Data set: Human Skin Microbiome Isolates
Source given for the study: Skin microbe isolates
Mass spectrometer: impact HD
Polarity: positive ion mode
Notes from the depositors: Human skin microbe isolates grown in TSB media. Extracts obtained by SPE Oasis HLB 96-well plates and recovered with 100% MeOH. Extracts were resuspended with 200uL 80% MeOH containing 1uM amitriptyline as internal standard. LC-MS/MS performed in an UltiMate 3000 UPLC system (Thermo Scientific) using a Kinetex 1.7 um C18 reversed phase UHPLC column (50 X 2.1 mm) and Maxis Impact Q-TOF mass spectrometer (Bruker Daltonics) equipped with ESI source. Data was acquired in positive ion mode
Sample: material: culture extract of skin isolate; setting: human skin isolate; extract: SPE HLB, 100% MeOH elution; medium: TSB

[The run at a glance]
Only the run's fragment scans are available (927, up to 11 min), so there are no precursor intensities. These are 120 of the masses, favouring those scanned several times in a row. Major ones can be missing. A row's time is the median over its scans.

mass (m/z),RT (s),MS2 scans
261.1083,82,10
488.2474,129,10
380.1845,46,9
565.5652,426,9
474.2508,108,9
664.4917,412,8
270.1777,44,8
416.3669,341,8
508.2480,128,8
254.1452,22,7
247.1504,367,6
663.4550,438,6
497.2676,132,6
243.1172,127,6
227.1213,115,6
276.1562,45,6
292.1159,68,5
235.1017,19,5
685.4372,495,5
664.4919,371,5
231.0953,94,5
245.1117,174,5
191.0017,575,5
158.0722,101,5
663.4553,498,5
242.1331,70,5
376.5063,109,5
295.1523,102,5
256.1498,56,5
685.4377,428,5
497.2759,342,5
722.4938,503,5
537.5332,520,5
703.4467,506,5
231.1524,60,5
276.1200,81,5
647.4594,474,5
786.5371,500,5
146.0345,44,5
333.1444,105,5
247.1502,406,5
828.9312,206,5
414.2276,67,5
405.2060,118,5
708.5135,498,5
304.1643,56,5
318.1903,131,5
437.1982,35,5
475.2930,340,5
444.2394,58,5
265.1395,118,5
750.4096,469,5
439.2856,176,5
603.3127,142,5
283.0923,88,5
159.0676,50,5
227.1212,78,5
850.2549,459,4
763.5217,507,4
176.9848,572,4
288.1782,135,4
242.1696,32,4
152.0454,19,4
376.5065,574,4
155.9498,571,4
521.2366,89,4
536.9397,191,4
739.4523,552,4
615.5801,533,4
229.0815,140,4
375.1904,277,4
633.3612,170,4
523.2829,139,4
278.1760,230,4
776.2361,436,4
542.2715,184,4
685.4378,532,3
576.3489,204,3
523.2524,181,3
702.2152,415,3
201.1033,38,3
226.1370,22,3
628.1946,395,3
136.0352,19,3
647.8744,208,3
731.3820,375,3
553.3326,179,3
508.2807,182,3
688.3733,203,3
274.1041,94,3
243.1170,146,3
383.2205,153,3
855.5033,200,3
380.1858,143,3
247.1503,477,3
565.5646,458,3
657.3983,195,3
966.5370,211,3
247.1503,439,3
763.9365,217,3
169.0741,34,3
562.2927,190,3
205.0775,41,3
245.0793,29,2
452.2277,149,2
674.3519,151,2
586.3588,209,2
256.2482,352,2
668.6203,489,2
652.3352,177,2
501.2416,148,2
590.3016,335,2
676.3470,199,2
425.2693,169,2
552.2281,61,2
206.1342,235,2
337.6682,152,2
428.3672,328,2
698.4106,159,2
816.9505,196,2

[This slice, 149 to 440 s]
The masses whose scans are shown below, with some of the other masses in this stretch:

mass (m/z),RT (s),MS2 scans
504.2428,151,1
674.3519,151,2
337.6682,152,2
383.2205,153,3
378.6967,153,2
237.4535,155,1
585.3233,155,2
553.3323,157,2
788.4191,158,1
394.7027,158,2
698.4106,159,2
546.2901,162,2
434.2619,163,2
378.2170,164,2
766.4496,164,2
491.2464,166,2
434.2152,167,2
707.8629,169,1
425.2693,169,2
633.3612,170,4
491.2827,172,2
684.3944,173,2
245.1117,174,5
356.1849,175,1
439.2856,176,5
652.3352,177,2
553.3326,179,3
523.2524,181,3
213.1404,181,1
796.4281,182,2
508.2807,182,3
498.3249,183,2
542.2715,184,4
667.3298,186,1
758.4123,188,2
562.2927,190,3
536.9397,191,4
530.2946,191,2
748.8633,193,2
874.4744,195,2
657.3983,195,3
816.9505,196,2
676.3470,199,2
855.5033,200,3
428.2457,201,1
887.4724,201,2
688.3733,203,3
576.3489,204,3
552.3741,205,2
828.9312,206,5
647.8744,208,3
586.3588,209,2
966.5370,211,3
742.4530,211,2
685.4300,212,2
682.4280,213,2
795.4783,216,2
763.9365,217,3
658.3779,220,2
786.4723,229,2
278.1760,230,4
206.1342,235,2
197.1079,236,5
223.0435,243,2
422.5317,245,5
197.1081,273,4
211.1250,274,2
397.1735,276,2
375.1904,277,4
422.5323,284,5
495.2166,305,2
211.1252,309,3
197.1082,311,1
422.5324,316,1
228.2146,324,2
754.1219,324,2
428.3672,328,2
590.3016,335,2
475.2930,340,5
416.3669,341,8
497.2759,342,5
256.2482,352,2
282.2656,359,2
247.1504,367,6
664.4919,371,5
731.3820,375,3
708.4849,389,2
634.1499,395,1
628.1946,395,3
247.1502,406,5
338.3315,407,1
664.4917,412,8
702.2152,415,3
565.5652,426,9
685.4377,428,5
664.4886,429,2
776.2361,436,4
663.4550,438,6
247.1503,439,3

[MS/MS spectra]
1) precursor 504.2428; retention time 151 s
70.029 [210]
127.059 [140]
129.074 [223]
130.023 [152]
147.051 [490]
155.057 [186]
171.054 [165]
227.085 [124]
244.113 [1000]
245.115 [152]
Fragments with one fitting formula: 70.029 C3H4NO+.

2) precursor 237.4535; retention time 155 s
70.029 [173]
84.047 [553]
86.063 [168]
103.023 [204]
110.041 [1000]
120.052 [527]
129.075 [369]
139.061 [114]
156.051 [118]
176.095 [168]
No annotation.

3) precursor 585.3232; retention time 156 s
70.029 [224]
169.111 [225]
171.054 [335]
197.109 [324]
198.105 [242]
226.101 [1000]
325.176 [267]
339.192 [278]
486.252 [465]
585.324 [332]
Fragments with one fitting formula: 70.029 C3H4NO+.

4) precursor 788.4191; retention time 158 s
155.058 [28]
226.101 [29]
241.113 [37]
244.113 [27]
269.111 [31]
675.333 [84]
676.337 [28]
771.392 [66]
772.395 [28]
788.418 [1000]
Losses from the precursor: NH3 to 771.392.

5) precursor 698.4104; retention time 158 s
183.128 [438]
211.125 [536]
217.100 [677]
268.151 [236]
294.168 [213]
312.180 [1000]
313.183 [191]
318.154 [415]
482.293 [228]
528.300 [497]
Unassigned.

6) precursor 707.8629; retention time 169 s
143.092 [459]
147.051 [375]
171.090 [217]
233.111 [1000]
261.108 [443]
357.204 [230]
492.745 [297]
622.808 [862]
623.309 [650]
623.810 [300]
Fragments with one fitting formula: 143.092 C5H11N4O+.

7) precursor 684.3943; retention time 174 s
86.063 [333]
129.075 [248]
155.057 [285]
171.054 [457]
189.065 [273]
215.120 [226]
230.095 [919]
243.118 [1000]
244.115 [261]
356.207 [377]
Unknown.

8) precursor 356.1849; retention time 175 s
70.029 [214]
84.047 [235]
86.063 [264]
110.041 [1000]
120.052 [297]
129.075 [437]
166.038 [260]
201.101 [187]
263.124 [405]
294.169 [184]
Fragments with one fitting formula: 70.029 C3H4NO+.

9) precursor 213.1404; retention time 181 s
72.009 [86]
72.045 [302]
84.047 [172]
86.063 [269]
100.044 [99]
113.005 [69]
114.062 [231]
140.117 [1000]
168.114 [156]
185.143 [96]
No annotation.

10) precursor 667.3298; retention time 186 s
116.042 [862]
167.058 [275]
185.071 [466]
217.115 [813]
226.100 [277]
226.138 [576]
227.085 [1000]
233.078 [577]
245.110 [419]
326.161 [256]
Unknown.

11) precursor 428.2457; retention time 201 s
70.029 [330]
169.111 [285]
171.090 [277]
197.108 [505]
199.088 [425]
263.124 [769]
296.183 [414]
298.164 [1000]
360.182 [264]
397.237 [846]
Losses from the precursor: C5H8 to 360.182. Fragments with one fitting formula: 70.029 C3H4NO+.

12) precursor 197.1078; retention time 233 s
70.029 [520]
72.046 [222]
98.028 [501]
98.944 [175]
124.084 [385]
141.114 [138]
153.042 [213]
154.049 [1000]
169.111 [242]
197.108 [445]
Unassigned.

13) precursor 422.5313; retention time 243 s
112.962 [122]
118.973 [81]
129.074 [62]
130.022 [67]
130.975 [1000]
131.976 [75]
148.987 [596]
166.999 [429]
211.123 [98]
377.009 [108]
Likely inorganic or metal-containing ion.

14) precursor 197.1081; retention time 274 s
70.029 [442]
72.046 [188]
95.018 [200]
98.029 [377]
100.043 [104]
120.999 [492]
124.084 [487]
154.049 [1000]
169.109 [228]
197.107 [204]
Unassigned.

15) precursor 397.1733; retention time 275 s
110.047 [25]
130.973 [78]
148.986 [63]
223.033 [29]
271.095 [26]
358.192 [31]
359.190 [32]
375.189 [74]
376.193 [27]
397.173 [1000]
Best ion formula, uncertain: C20H26N2NaO5+. This scan alone may not settle the call.

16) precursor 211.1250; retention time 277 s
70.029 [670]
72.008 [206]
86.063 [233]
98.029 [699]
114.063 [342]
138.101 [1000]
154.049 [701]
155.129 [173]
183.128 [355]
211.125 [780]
Not annotated.

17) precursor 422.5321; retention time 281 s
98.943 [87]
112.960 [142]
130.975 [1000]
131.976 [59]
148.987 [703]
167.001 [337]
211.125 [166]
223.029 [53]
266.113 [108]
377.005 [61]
Likely inorganic or metal-containing ion.

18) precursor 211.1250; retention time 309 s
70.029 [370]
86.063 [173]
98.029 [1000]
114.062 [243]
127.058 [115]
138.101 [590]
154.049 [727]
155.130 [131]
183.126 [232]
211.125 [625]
Unassigned.

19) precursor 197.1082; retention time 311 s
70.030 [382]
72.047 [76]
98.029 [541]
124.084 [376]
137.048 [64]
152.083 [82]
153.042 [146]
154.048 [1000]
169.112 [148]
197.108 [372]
Losses from the precursor: CO to 169.112.

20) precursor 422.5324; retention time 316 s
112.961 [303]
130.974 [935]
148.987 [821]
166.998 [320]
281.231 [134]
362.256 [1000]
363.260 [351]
Likely inorganic or metal-containing ion. This scan alone may not settle the call.

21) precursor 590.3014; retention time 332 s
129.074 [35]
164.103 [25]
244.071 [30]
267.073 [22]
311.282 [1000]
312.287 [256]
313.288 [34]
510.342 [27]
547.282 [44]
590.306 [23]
No annotation.

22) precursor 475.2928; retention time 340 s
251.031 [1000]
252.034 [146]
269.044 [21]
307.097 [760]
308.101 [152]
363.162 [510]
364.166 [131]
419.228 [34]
Best ion formula, uncertain: C26H35N8O+. This ion alone may not settle the call. Much of the strong signal is not assigned to this ion.

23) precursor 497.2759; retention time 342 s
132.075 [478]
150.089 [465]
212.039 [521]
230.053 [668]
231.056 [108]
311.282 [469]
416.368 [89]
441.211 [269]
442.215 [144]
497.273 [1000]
Best ion formula, uncertain: C26H34N8NaO+. This scan alone may not settle the call.

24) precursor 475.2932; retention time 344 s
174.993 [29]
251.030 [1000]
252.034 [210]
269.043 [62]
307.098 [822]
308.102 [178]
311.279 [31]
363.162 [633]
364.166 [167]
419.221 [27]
Best ion formula, uncertain: C26H35N8O+. This ion alone may not settle the call. Much of the strong signal is not assigned to this ion.

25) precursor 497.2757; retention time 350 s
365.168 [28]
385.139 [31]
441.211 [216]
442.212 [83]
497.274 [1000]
Best ion formula, uncertain: C27H37N4O5+. This scan alone may not settle the call.

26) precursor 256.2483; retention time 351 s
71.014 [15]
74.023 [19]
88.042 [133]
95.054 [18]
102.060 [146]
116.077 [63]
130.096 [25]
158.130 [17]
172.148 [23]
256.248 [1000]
Not annotated.

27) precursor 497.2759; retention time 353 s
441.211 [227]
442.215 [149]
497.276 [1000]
Best ion formula, uncertain: C27H37N4O5+. This scan alone may not settle the call.

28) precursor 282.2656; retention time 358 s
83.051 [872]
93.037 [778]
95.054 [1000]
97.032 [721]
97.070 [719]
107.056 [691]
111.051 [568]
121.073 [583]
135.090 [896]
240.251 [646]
Not annotated.

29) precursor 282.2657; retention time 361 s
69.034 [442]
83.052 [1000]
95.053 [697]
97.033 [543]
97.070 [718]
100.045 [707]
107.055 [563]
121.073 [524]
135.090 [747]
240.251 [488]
Fragments with one fitting formula: 69.034 C4H5O+.

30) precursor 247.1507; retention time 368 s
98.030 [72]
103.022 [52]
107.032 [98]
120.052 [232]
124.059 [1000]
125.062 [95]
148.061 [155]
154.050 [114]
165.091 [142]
Not annotated.

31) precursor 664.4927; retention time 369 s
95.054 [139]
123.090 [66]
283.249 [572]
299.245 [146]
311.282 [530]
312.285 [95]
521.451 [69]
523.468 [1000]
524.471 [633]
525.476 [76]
Composition C35H71NO8P+; not identified further.

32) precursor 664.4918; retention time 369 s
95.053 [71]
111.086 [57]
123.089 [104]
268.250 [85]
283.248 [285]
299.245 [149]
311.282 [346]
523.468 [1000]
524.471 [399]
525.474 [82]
Composition C35H71NO8P+; not identified further.

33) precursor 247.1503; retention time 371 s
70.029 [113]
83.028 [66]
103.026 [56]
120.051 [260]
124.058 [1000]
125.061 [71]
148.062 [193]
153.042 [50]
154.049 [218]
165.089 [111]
Unassigned.

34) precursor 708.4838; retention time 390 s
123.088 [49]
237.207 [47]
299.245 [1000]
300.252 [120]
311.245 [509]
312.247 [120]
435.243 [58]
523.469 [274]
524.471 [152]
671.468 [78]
Probably PS 30:0, C36H70NO10P, as [M+H]+. This scan alone may not settle the call.

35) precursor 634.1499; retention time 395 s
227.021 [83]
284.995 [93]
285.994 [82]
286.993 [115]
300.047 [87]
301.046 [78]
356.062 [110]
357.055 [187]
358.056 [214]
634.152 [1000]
Unassigned.

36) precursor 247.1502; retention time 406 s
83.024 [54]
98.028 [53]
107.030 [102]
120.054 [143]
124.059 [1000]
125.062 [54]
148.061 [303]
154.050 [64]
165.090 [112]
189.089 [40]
Unknown.

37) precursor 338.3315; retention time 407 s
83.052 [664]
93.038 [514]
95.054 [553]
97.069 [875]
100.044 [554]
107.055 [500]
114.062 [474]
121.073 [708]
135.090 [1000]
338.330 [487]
Unassigned.

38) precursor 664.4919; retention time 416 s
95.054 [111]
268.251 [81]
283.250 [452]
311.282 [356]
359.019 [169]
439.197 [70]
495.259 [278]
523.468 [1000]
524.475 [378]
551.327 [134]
Best ion formula, uncertain: C35H71NO8P+.

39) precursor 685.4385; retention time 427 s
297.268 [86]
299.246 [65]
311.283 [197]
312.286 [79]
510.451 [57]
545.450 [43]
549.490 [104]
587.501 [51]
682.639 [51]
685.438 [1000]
Best ion formula, uncertain: C37H67O7P2+. This scan alone may not settle the call.

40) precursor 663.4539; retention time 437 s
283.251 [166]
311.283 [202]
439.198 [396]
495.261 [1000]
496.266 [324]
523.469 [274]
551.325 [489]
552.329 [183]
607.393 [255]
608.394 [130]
Composition C42H64O4P+; not identified further. This scan alone may not settle the call. Much of the strong signal is not assigned to this ion.

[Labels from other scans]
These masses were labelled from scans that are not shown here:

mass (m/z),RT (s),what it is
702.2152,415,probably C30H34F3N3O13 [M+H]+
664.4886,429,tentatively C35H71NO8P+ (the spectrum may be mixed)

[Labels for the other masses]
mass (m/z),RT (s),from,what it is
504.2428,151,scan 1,unlabelled
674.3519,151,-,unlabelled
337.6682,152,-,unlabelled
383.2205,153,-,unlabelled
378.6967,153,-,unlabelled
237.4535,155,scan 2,unlabelled
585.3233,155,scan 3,unlabelled
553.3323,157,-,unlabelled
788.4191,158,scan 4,unlabelled
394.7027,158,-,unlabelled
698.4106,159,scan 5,unlabelled
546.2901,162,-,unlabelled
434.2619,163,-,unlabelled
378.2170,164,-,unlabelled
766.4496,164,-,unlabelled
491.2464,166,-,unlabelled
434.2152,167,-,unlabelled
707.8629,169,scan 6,unlabelled
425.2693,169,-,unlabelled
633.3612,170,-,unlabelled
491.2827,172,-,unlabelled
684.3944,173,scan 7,unlabelled
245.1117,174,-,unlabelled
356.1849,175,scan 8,unlabelled
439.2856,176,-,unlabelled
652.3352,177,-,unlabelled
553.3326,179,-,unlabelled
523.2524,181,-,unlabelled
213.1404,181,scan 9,unlabelled
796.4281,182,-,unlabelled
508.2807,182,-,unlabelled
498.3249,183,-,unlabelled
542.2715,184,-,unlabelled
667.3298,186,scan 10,unlabelled
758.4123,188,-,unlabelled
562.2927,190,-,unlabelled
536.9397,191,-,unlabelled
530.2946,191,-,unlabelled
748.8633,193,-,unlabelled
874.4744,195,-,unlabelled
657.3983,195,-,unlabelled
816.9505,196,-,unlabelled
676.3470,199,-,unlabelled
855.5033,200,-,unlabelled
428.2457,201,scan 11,unlabelled
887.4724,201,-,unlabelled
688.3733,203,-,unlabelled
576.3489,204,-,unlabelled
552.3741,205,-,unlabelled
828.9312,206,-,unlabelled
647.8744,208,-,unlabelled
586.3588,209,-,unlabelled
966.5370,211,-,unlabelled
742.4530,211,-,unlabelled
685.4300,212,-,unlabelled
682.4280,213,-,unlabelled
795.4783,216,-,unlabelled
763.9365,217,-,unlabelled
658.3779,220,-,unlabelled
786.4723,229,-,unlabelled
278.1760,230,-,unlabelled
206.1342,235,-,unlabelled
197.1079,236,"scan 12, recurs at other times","unlabelled (perhaps background, or a peak's tail)"
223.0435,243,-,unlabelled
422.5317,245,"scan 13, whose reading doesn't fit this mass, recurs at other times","unlabelled (perhaps background, or a peak's tail)"
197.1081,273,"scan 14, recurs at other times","unlabelled (perhaps background, or a peak's tail)"
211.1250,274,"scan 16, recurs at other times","unlabelled (perhaps background, or a peak's tail)"
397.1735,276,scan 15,tentatively C20H26N2NaO5+
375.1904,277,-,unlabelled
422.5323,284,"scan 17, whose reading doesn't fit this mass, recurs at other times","unlabelled (perhaps background, or a peak's tail)"
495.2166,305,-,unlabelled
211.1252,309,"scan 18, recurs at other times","unlabelled (perhaps background, or a peak's tail)"
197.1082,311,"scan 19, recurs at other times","unlabelled (perhaps background, or a peak's tail)"
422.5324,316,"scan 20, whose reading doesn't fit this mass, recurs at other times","unlabelled (perhaps background, or a peak's tail)"
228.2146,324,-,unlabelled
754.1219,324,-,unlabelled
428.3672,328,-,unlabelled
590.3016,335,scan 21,unlabelled
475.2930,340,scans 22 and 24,tentatively C26H35N8O+ (the spectrum may be mixed)
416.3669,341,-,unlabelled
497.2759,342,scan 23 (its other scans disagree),tentatively C26H34N8NaO+
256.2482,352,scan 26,unlabelled
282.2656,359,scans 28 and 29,unlabelled
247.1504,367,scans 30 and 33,unlabelled
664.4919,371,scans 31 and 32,probably C35H71NO8P+
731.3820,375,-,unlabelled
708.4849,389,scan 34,"likely PS 30:0, C36H70NO10P [M+H]+"
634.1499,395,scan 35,unlabelled
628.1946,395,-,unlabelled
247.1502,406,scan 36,unlabelled
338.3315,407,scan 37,unlabelled
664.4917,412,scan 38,tentatively C35H71NO8P+
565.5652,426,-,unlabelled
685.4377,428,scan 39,tentatively C37H67O7P2+
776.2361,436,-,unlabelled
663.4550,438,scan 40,probably C42H64O4P+ (the spectrum may be mixed)
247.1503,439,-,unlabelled